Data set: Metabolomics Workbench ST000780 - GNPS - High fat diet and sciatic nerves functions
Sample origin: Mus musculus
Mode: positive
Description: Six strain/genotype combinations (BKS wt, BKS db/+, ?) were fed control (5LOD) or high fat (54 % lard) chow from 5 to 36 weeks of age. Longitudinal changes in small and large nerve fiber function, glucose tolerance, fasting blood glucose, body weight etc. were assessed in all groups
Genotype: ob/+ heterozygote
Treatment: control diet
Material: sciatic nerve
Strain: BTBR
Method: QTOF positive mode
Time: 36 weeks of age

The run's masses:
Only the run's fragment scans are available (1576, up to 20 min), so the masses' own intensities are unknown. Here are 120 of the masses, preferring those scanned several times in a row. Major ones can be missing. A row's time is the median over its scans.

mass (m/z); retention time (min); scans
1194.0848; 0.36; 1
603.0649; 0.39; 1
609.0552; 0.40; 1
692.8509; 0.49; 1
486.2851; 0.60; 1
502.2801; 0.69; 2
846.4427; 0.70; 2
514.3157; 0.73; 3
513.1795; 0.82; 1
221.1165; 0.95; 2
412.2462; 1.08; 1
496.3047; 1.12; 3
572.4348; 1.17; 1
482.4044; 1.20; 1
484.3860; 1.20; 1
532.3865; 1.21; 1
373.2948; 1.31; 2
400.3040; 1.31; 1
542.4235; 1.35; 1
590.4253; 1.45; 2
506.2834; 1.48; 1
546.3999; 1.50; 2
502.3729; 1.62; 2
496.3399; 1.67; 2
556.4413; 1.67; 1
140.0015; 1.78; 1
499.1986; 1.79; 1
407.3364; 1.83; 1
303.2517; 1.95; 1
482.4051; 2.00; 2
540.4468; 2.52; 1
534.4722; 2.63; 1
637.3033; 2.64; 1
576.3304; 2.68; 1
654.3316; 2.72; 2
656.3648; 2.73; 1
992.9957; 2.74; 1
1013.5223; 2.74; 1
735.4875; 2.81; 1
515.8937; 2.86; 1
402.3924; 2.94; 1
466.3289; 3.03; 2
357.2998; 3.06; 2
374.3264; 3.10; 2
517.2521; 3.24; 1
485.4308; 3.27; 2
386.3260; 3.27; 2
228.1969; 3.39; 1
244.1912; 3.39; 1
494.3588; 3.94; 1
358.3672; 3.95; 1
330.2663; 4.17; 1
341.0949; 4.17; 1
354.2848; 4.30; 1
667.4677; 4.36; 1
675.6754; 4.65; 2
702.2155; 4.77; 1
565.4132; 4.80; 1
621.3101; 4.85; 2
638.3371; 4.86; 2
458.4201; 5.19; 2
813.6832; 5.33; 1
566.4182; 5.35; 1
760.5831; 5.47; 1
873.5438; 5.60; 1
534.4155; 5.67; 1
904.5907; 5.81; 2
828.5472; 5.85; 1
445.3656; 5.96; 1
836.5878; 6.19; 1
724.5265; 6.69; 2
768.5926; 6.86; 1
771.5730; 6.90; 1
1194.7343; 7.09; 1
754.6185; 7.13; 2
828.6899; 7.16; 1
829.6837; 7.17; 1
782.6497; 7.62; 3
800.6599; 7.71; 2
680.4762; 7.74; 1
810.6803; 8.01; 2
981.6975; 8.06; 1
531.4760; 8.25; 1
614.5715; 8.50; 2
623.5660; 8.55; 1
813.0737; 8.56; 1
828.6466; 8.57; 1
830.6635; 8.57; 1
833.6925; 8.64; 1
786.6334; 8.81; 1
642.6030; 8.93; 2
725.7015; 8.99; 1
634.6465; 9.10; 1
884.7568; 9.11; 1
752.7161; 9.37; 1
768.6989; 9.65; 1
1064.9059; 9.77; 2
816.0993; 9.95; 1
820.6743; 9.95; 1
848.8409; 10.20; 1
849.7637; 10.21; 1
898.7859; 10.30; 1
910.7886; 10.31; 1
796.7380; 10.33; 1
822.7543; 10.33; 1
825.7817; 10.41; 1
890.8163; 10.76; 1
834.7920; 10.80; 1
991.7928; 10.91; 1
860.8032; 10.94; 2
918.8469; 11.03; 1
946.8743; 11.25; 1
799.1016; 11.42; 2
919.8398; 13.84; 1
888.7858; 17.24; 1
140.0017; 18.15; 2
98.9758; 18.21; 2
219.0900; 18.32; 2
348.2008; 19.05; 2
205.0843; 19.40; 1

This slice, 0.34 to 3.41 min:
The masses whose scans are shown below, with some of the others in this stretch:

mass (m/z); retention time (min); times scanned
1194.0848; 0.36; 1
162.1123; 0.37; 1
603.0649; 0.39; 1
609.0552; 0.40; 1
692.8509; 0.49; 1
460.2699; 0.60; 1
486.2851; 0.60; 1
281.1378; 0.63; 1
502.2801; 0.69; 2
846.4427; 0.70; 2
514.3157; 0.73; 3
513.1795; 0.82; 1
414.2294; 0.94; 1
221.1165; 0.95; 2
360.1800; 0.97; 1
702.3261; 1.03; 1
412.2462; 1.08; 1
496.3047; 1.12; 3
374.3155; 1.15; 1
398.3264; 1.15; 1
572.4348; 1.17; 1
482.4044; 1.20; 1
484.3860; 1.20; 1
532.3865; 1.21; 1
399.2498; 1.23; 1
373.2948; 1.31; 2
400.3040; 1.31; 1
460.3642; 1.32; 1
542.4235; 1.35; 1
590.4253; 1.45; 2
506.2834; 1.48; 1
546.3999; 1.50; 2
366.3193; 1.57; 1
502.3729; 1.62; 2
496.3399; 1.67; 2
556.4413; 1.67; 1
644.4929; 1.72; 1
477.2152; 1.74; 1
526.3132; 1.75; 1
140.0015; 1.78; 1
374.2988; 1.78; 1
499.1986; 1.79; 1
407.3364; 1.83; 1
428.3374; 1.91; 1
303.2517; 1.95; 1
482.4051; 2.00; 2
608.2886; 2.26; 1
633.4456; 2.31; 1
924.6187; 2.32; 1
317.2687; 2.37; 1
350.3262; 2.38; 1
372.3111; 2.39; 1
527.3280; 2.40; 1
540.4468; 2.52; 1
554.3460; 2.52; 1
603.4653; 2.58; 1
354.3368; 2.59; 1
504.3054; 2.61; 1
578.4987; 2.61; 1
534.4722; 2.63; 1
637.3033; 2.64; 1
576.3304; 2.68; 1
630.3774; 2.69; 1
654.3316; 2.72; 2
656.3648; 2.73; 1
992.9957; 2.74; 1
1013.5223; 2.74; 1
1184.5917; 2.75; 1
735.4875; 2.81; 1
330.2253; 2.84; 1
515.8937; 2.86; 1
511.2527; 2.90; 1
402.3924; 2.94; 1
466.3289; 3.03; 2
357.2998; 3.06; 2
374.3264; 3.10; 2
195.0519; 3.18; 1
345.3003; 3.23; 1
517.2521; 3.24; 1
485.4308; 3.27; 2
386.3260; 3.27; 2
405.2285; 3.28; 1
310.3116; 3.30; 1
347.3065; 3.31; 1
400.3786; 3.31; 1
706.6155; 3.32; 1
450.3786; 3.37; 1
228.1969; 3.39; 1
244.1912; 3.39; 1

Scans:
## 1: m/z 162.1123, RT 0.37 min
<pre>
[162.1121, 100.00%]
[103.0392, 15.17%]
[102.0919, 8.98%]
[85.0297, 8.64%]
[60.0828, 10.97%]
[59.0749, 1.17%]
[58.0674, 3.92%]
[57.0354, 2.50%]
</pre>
Composition C7H16NO3+; not identified further. Confidence 1.00.
Assigned peaks:
- 85.0297: C4H5O2+
- 102.0919: C5H12NO+ (loss of C2H4O2)
- 103.0392: C4H7O3+ (loss of C3H9N)
- 162.1121: precursor

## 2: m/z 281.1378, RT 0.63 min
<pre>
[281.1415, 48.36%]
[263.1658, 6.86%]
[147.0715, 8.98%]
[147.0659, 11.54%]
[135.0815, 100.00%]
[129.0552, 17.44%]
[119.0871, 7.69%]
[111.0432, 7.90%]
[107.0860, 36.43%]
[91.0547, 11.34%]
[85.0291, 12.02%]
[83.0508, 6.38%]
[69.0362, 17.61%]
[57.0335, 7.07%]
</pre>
Composition C15H21O5+; not identified further. Confidence 1.00.
Assigned peaks:
- 57.0335: C3H5O+
- 85.0291: C4H5O2+
- 91.0547: C7H7+
- 107.0860: C8H11+
- 129.0552: C6H9O3+
- 135.0815: C9H11O+
- 147.0659: C6H11O4+
- 281.1415: precursor
Possible structures for C15H22O6 [M+H-H2O]+ (probability):
- Cc1ccc(C2OC(CO)C(O)C(C(O)CO)O2)cc1C, p=27%
- Cc1ccc(C2OCC(O)C(C(O)C(O)CO)O2)cc1C, p=9%
- Cc1ccc(C2OCC(O)C(C(O)C(O)CO)O2)c(C)c1, p=7%
- not listed, p=57%

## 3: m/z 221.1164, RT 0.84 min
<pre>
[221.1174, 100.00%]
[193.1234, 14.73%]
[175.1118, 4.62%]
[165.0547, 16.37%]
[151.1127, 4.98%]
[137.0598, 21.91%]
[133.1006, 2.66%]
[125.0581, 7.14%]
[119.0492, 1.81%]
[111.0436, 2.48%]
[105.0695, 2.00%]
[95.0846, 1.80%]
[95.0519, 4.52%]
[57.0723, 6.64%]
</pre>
Composition C13H17O3+; not identified further. Confidence 1.00.
Assigned peaks:
- 105.0695: C8H9+
- 111.0436: C6H7O2+
- 119.0492: C8H7O+
- 133.1006: C10H13+ (loss of C3H4O3)
- 137.0598: C8H9O2+ (loss of C5H8O)
- 151.1127: C10H15O+ (loss of C3H2O2)
- 165.0547: C9H9O3+ (loss of C4H8)
- 175.1118: C12H15O+ (loss of CH2O2)
- 193.1234: C12H17O2+ (loss of CO)
- 221.1174: precursor

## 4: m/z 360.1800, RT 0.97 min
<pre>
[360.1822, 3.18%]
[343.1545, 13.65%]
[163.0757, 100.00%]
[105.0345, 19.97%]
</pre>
[M+NH4]+ of C20H22O5; a weak lead is Di(propylene glycol) dibenzoate, CC(COCC(C)OC(=O)c1ccccc1)OC(=O)c1ccccc1 or something close to it. Confidence 0.58.
Assigned peaks:
- 105.0345: C7H5O+
- 163.0757: C10H11O2+
- 343.1545: C20H23O5+ (loss of NH3)
- 360.1822: precursor
Possible structures for C20H22O5 [M+NH4]+ (probability):
- Di(propylene glycol) dibenzoate, CC(COCC(C)OC(=O)c1ccccc1)OC(=O)c1ccccc1, p=40%
- 3-(3-benzoyloxypropoxy)propyl benzoate, O=C(OCCCOCCCOC(=O)c1ccccc1)c1ccccc1, p=8%
- 2-(2-benzoyloxypropoxy)propyl benzoate, CC(COC(=O)c1ccccc1)OCC(C)OC(=O)c1ccccc1, p=4%
- 2-(1-benzoyloxypropan-2-yloxy)propyl benzoate, CC(COC(=O)c1ccccc1)OC(C)COC(=O)c1ccccc1, p=3%
- not listed, p=45%

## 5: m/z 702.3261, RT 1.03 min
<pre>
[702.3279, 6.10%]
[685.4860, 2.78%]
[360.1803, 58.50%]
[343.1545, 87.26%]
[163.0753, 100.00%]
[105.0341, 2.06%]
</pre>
Comes out with scan 4, and together they fit one molecule, C20H22O5, as [M+NH4]+ there and [2M+NH4]+ here. [2M+NH4]+ of C20H22O5; a weak lead is Di(propylene glycol) dibenzoate, CC(COCC(C)OC(=O)c1ccccc1)OC(=O)c1ccccc1 or something close to it. Another ion of the same compound would help confirm this. Confidence 0.65.
Assigned peaks:
- 163.0753: C10H11O2+
- 343.1545: C20H23O5+
- 360.1803: C20H26NO5+
- 702.3279: precursor

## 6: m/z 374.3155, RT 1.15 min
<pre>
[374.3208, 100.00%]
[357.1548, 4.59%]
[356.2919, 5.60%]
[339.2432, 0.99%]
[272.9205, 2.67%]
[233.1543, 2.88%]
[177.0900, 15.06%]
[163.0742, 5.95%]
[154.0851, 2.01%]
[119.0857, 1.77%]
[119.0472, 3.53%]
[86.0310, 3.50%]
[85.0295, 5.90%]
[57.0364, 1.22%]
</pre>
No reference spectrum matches. No formula scored well. Fragments with one fitting formula: 119.0857 C9H11+, 85.0295 C4H5O2+.

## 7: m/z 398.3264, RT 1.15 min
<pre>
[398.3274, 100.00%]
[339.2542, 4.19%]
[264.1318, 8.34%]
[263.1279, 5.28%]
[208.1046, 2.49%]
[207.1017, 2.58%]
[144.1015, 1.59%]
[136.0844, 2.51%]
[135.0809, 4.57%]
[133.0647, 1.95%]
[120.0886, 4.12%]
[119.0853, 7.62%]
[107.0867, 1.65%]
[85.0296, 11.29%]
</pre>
CAR 16:1, C23H43NO4, [M+H]+; acylcarnitine by its class-specific fragments.
Assigned peaks:
- 85.0296: C4H5O2+
- 107.0867: C8H11+
- 119.0853: C9H11+
- 133.0647: C9H9O+
- 135.0809: C9H11O+
- 144.1015: C7H14NO2+
- 207.1017: C12H15O3+
- 339.2542: C20H35O4+ (loss of C3H9N)
- 398.3274: precursor

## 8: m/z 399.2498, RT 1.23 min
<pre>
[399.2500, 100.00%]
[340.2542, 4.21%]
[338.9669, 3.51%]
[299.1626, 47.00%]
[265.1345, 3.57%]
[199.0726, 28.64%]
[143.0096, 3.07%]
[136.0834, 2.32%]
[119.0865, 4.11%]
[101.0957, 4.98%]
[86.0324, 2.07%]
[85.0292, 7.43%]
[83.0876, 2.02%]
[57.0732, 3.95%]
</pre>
[M+H]+ of C18H39O7P, probably Tri(butoxyethyl)phosphate, CCCCOCCOP(=O)(OCCOCCCC)OCCOCCCC. This scan alone may not settle the call. Confidence 0.85.
Assigned peaks:
- 85.0292: C4H5O2+
- 101.0957: C6H13O+ from *CCOCCCC
- 119.0865: C9H11+
- 199.0726: C6H16O5P+
- 299.1626: C12H28O6P+ from *OP(=O)(OCCOCCCC)OCCOCCCC
- 399.2500: precursor
Possible structures for C18H39O7P [M+H]+ (probability):
- Tri(butoxyethyl)phosphate, CCCCOCCOP(=O)(OCCOCCCC)OCCOCCCC, p=85%
- not listed, p=15%

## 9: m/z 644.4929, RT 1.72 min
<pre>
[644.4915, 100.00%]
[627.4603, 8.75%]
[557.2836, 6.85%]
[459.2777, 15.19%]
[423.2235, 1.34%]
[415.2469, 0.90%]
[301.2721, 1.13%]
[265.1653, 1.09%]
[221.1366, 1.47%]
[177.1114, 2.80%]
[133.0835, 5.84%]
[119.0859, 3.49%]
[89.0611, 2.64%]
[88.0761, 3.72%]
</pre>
Tentative composition C32H70NO11+. The call may need more than this one scan.

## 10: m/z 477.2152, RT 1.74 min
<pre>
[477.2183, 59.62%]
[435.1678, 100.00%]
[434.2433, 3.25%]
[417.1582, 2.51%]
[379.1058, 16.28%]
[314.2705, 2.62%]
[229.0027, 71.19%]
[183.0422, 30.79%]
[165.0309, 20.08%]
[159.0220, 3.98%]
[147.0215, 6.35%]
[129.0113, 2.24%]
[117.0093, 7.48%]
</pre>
Tentative composition C22H39O7P2+.

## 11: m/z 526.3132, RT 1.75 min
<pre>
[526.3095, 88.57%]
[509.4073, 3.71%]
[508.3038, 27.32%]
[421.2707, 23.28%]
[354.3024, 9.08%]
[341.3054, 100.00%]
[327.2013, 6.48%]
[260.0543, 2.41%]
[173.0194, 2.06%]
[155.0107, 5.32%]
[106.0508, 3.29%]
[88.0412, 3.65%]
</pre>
Level 3: C24H48NO9P | [M+H]+ | LPS 18:0 or isomer. The spectrum gives chain length, not branching or attachment site.
Assigned peaks:
- 106.0508: C3H8NO3+
- 155.0107: C3H8O5P+
- 260.0543: C6H15NO8P+
- 341.3054: C21H41O3+
- 354.3024: C21H40NO3+
- 421.2707: C21H42O6P+
- 526.3095: precursor

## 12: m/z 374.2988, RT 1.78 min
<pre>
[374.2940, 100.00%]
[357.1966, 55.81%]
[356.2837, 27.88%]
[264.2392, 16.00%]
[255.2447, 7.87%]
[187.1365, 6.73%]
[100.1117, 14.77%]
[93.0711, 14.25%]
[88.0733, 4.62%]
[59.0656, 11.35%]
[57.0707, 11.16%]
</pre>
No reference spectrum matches. No formula scored well. Fragments with one fitting formula: 100.1117 C6H14N+, 93.0711 C7H9+, 57.0707 C4H9+.

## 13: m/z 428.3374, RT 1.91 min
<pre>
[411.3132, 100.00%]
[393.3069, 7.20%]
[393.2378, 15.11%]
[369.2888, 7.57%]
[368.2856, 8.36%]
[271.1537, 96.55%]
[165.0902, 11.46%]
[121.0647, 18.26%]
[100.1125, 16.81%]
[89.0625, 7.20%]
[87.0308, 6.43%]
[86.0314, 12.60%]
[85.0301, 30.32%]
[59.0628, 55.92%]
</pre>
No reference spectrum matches. No formula scored well. Precursor loses NH3 to 411.3132. Fragments with one fitting formula: 100.1125 C6H14N+.

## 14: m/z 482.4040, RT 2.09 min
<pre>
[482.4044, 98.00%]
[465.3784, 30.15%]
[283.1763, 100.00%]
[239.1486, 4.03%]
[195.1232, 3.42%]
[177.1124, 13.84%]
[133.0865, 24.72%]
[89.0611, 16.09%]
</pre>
C25H56NO7+; most likely C25H52O7 as [M+NH4]+. No structure assigned. Confidence 0.94. Likely class: Organooxygen compounds.
Assigned peaks:
- 239.1486: C10H23O6+
- 283.1763: C12H27O7+
- 465.3784: C25H53O7+ (loss of NH3)
- 482.4044: precursor
Possible structures for C25H52O7 [M+NH4]+ (probability):
- CCCCCCCCCCCCCOCCOCCOCCOCCOCCOCCO, p=20%
- CCCCCCCCCCCC(C)OCCOCCOCCOCCOCCOCCO (in silico), p=10%
- not listed, p=70%

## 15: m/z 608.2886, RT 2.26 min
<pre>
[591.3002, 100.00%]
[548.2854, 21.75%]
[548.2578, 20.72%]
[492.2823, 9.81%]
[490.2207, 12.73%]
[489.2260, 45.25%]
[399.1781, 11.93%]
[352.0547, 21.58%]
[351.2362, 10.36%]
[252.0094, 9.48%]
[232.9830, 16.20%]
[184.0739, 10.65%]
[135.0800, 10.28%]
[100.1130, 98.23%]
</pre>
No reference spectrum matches. No formula scored well. Fragments with one fitting formula: 100.1130 C6H14N+.

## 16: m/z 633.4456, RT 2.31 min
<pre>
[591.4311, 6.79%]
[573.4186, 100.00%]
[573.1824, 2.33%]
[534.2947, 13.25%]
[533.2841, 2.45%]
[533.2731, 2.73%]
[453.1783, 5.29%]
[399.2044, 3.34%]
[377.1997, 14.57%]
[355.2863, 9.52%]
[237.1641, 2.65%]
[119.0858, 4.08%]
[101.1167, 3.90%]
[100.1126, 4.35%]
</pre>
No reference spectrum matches. Formula candidates: C36H61N2O7+, score 0.13.

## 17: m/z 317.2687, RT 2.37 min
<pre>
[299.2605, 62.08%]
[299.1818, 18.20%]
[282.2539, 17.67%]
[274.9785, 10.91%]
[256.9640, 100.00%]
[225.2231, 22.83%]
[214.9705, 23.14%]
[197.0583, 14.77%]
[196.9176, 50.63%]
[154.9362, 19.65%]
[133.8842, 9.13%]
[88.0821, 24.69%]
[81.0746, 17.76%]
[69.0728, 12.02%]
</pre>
Tentative composition C18H37O4+.

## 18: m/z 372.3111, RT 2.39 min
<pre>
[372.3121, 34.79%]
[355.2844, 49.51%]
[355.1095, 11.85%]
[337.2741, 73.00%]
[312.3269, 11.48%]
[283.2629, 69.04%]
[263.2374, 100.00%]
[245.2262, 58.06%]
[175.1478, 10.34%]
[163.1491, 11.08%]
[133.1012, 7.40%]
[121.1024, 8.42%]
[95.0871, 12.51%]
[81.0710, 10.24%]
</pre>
Composition C21H42NO4+; not identified further. Confidence 1.00.
Assigned peaks:
- 81.0710: C6H9+
- 121.1024: C9H13+
- 133.1012: C10H13+
- 163.1491: C12H19+
- 175.1478: C13H19+
- 245.2262: C18H29+
- 263.2374: C18H31O+
- 283.2629: C18H35O2+ (loss of C3H7NO2)
- 337.2741: C21H37O3+ (loss of H2O + NH3)
- 355.2844: C21H39O4+ (loss of NH3)
- 372.3121: precursor

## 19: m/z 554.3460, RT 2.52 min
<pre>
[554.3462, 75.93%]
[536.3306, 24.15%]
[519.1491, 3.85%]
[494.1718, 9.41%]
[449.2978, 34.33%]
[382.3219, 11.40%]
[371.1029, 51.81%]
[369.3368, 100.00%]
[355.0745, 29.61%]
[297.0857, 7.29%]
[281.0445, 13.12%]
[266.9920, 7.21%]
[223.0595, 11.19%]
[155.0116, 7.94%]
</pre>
Composition C26H53NO9P+; not identified further.

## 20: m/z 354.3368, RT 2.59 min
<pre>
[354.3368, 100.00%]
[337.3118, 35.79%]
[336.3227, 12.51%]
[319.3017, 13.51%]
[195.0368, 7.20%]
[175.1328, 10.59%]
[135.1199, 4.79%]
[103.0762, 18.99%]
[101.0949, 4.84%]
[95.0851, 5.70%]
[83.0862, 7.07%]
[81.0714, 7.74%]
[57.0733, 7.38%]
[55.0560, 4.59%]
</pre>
Composition C22H44NO2+; not identified further. Confidence 1.00.
Assigned peaks:
- 83.0862: C6H11+
- 95.0851: C7H11+
- 103.0762: C5H11O2+
- 319.3017: C22H39O+ (loss of H2O + NH3)
- 337.3118: C22H41O2+ (loss of NH3)
- 354.3368: precursor

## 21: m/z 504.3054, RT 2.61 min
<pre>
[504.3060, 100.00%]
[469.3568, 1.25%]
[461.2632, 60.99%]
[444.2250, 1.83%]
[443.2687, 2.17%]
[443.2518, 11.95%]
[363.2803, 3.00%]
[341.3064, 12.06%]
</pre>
LPE 18:0, C23H48NO7P, [M+Na]+ (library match).
Assigned peaks:
- 341.3064: C21H41O3+
- 443.2518: C21H41NaO6P+ (loss of C2H7NO)
- 461.2632: C21H43NaO7P+ (loss of C2H5N)
- 504.3060: precursor

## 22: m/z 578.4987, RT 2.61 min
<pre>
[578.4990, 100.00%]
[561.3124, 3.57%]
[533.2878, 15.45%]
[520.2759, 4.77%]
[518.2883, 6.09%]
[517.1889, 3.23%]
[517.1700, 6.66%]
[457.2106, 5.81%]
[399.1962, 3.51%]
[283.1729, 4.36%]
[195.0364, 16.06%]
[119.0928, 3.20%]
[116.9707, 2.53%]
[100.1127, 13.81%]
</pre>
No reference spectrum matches. No formula scored well. Fragments with one fitting formula: 100.1127 C6H14N+.

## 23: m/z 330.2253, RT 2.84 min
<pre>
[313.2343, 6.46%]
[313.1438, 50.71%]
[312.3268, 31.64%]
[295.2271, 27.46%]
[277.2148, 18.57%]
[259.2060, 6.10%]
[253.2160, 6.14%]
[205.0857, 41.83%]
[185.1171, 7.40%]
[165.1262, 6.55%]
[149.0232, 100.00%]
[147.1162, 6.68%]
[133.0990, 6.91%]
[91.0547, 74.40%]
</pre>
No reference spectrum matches. No formula scored well. Fragments with one fitting formula: 91.0547 C7H7+. Often a marker: 91.0547 (benzyl or tropylium); isomers are possible.

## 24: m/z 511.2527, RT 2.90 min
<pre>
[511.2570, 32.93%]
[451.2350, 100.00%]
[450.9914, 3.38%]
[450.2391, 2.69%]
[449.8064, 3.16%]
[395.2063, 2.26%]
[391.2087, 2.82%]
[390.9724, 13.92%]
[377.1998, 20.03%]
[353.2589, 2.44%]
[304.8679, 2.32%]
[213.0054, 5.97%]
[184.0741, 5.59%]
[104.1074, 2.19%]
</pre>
Tentative composition C26H39O10+. The call may need more than this one scan. Confidence 0.71.
Assigned peaks:
- 451.2350: C24H35O8+ (loss of C2H4O2)
- 511.2570: precursor

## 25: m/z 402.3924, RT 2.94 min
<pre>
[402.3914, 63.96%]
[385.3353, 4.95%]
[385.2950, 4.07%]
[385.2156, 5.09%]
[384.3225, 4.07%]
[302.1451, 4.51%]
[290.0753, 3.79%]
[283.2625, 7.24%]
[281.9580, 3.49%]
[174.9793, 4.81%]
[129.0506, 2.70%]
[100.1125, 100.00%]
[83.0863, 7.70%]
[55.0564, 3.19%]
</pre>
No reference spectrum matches. Formula candidates: C24H52NO3+, score 0.09. Fragments with one fitting formula: 100.1125 C6H14N+, 83.0863 C6H11+.

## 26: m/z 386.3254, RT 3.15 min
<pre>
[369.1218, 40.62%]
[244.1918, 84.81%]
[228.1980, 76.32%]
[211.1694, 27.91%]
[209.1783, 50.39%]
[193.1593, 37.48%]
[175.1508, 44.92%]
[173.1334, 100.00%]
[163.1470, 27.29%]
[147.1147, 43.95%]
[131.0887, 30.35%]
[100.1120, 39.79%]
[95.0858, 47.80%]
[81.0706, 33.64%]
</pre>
Composition C22H44NO4+; not identified further. Another ion of the same compound would help confirm this. Confidence 0.91.
Assigned peaks:
- 81.0706: C6H9+
- 95.0858: C7H11+
- 100.1120: C6H14N+
- 173.1334: C13H17+
- 193.1593: C13H21O+
- 211.1694: C13H23O2+
- 228.1980: C13H26NO2+
- 244.1918: C13H26NO3+

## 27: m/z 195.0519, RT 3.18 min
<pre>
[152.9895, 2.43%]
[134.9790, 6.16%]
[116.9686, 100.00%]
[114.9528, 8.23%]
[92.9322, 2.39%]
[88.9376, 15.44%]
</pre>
Reads as inorganic or metal-containing ion. Confidence 0.80.

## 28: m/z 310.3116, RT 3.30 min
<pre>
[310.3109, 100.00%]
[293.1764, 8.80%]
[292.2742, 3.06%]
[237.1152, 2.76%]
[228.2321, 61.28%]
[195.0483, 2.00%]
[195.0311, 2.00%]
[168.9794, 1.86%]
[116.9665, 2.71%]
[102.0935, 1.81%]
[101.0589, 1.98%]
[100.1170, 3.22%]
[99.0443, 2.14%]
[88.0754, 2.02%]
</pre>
[M+H]+ of C20H39NO; a weak lead is N-cyclohexyltetradecanamide, CCCCCCCCCCCCCC(=O)NC1CCCCC1 or something close to it. This scan alone may not settle the call. Confidence 0.64.
Assigned peaks:
- 228.2321: C14H30NO+ (loss of C6H10)
- 310.3109: precursor

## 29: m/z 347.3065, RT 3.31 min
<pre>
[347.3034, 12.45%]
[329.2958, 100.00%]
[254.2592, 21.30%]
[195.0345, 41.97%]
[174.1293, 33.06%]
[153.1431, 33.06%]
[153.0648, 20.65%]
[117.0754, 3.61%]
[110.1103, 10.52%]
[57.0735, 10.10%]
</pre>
Tentative composition C20H44O2P+. This scan alone may not settle the call.

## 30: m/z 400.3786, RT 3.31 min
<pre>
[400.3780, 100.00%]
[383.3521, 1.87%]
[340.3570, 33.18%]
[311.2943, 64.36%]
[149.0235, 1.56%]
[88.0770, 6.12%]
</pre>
Composition C24H50NO3+; not identified further. Confidence 0.95.
Assigned peaks:
- 88.0770: C4H10NO+
- 311.2943: C20H39O2+ (loss of C4H11NO)
- 340.3570: C22H46NO+ (loss of C2H4O2)
- 400.3780: precursor

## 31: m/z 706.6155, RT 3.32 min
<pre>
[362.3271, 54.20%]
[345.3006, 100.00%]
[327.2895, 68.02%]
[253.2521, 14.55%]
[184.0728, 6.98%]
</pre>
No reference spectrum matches. Formula candidates: C40H84NO8+, score 0.19.

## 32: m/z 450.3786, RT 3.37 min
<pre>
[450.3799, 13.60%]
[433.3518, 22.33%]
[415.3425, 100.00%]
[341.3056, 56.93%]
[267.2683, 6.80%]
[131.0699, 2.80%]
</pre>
[M+NH4]+ of C24H48O6; a weak lead is 3-(2,3-Dihydroxypropoxy)-2-hydroxypropyl stearate, CCCCCCCCCCCCCCCCCC(=O)OCC(O)COCC(O)CO or something close to it. Confidence 0.65.
Assigned peaks:
- 341.3056: C21H41O3+
- 415.3425: C24H47O5+ (loss of H2O + NH3)
- 433.3518: C24H49O6+ (loss of NH3)
- 450.3799: precursor

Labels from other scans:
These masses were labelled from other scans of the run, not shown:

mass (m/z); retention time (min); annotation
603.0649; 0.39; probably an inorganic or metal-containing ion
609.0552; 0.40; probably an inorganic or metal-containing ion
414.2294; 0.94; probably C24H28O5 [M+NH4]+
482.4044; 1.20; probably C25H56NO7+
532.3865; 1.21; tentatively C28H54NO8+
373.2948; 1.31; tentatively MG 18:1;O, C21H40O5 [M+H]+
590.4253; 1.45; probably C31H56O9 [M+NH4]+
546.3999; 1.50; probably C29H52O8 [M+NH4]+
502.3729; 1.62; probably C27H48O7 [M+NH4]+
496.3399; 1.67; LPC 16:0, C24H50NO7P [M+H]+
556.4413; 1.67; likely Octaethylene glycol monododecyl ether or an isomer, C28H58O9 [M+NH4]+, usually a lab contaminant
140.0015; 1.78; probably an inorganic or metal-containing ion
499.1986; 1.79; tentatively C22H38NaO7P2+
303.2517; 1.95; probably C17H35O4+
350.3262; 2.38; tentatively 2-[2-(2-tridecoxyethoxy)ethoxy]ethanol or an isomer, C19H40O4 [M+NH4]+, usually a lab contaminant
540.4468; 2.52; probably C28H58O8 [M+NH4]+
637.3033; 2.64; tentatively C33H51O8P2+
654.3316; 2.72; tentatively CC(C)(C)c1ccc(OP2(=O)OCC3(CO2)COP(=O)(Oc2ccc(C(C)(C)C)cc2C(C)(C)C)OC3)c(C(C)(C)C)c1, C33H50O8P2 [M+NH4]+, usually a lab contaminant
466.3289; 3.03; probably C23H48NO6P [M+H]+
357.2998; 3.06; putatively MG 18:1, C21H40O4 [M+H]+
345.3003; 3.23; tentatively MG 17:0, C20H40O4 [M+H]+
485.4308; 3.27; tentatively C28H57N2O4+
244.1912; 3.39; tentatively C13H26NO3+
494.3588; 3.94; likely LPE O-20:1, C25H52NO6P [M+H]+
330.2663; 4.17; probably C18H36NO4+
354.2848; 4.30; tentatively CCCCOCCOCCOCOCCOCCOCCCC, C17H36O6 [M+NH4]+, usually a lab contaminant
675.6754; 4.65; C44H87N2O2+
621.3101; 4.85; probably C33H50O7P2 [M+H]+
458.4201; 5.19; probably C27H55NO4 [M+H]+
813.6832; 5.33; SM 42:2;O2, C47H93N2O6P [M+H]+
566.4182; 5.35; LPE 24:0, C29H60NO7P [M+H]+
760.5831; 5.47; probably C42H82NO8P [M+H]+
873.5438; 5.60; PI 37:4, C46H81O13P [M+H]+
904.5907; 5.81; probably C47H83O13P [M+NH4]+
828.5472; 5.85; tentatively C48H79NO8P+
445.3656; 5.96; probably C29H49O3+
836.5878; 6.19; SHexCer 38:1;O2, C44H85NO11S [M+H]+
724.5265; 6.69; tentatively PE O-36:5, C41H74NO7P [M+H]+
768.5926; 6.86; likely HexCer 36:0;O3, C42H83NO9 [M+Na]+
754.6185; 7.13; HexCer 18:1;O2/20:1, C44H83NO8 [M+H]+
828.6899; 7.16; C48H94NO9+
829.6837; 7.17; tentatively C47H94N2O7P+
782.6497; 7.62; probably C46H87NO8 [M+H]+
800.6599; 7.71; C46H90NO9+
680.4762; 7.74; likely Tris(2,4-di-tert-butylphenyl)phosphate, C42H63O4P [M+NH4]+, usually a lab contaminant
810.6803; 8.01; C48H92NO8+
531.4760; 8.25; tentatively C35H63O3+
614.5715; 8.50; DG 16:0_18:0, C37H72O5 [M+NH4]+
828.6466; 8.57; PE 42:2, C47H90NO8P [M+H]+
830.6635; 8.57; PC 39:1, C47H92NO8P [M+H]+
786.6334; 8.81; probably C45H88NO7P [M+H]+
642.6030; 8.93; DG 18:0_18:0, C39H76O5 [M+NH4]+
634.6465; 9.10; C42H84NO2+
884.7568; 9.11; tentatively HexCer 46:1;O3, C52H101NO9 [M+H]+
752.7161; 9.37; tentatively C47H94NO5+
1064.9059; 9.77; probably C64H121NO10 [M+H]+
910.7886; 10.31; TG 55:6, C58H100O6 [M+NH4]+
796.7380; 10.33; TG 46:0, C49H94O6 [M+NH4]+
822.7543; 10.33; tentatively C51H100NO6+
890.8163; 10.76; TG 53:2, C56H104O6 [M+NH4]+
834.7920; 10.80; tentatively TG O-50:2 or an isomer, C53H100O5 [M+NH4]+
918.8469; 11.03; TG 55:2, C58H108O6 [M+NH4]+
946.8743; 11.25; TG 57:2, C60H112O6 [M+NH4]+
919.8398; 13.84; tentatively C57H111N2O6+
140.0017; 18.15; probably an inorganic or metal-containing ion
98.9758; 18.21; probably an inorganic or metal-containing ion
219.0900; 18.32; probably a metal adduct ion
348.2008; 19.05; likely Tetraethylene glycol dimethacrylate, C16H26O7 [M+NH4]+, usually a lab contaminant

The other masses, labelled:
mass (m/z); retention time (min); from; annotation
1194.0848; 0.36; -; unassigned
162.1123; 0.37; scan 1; C7H16NO3+
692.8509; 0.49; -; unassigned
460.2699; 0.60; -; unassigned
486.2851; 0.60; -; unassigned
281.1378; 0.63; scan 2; C15H21O5+
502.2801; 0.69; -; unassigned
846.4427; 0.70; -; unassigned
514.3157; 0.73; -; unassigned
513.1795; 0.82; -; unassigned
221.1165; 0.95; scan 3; C13H17O3+
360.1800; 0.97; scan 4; tentatively Di(propylene glycol) dibenzoate or an isomer, C20H22O5 [M+NH4]+, usually a lab contaminant
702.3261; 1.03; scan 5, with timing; probably [2M+NH4]+ of the molecule that gives 360.1800 (tentatively Di(propylene glycol) dibenzoate or an isomer), usually a lab contaminant
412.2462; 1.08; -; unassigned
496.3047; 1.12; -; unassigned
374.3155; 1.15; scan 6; unassigned
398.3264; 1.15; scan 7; CAR 16:1, C23H43NO4 [M+H]+
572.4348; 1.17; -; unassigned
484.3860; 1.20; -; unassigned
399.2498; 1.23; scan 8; likely Tri(butoxyethyl)phosphate, C18H39O7P [M+H]+, usually a lab contaminant
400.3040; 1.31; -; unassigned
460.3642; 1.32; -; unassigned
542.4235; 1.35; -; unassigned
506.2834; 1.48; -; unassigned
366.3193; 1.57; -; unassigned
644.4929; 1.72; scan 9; tentatively C32H70NO11+
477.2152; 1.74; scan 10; tentatively C22H39O7P2+
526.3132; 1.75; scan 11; tentatively LPS 18:0 or an isomer, C24H48NO9P [M+H]+
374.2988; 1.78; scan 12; unassigned
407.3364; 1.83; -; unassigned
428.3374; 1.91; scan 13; unassigned
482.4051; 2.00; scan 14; probably C25H52O7 [M+NH4]+, in a PEG-type series, so probably a contaminant
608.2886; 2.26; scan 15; unassigned
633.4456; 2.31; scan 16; unassigned
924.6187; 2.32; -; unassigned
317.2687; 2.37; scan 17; tentatively C18H37O4+
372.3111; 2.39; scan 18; C21H42NO4+
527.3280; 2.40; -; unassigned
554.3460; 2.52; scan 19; probably C26H53NO9P+
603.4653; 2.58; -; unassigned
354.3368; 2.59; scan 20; C22H44NO2+
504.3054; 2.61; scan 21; putatively LPE 18:0, C23H48NO7P [M+Na]+
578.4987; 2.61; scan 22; unassigned
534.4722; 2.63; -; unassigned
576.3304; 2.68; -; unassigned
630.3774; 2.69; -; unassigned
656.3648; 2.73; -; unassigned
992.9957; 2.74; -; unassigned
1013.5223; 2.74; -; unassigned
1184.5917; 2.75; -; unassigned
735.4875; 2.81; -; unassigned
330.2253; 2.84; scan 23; unassigned
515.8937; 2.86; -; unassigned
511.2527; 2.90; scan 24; tentatively C26H39O10+
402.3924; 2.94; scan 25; unassigned
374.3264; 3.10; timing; probably [M+NH4]+ of the molecule that gives 357.2998 (putatively MG 18:1)
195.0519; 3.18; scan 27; probably an inorganic or metal-containing ion
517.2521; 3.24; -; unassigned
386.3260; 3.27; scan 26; probably C22H44NO4+
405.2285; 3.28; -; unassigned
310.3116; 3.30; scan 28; tentatively N-cyclohexyltetradecanamide or an isomer, C20H39NO [M+H]+, usually a lab contaminant
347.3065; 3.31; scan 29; tentatively C20H44O2P+
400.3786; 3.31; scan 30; C24H50NO3+
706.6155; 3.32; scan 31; unassigned
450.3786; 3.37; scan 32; tentatively 3-(2,3-Dihydroxypropoxy)-2-hydroxypropyl stearate or an isomer, C24H48O6 [M+NH4]+, usually a lab contaminant
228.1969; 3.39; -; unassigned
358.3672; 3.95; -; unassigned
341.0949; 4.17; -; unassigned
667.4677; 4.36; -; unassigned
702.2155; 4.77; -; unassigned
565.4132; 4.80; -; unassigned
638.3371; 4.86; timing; probably [M+NH4]+ of the molecule that gives 621.3101 (C33H50O7P2)
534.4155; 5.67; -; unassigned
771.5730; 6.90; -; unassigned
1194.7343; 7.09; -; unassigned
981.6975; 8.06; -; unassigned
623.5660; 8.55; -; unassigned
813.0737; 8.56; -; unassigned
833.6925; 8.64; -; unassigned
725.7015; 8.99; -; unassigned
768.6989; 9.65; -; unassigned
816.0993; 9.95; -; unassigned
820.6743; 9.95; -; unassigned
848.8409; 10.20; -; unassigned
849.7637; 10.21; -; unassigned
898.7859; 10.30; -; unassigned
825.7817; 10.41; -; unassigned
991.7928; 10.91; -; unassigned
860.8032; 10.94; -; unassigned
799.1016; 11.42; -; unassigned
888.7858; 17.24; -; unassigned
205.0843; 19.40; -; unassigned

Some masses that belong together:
- At 0.97 min, 2 masses probably come from one molecule, tentatively Di(propylene glycol) dibenzoate or an isomer (C20H22O5), usually a lab contaminant: 360.1800 [M+NH4]+ and 702.3261 [2M+NH4]+.
- At 3.06 min, 2 masses probably come from one molecule, putatively MG 18:1 (C21H40O4): 357.2998 [M+H]+ and 374.3264 [M+NH4]+.
- At 4.85 min, 2 masses probably come from one molecule, C33H50O7P2: 621.3101 [M+H]+ and 638.3371 [M+NH4]+.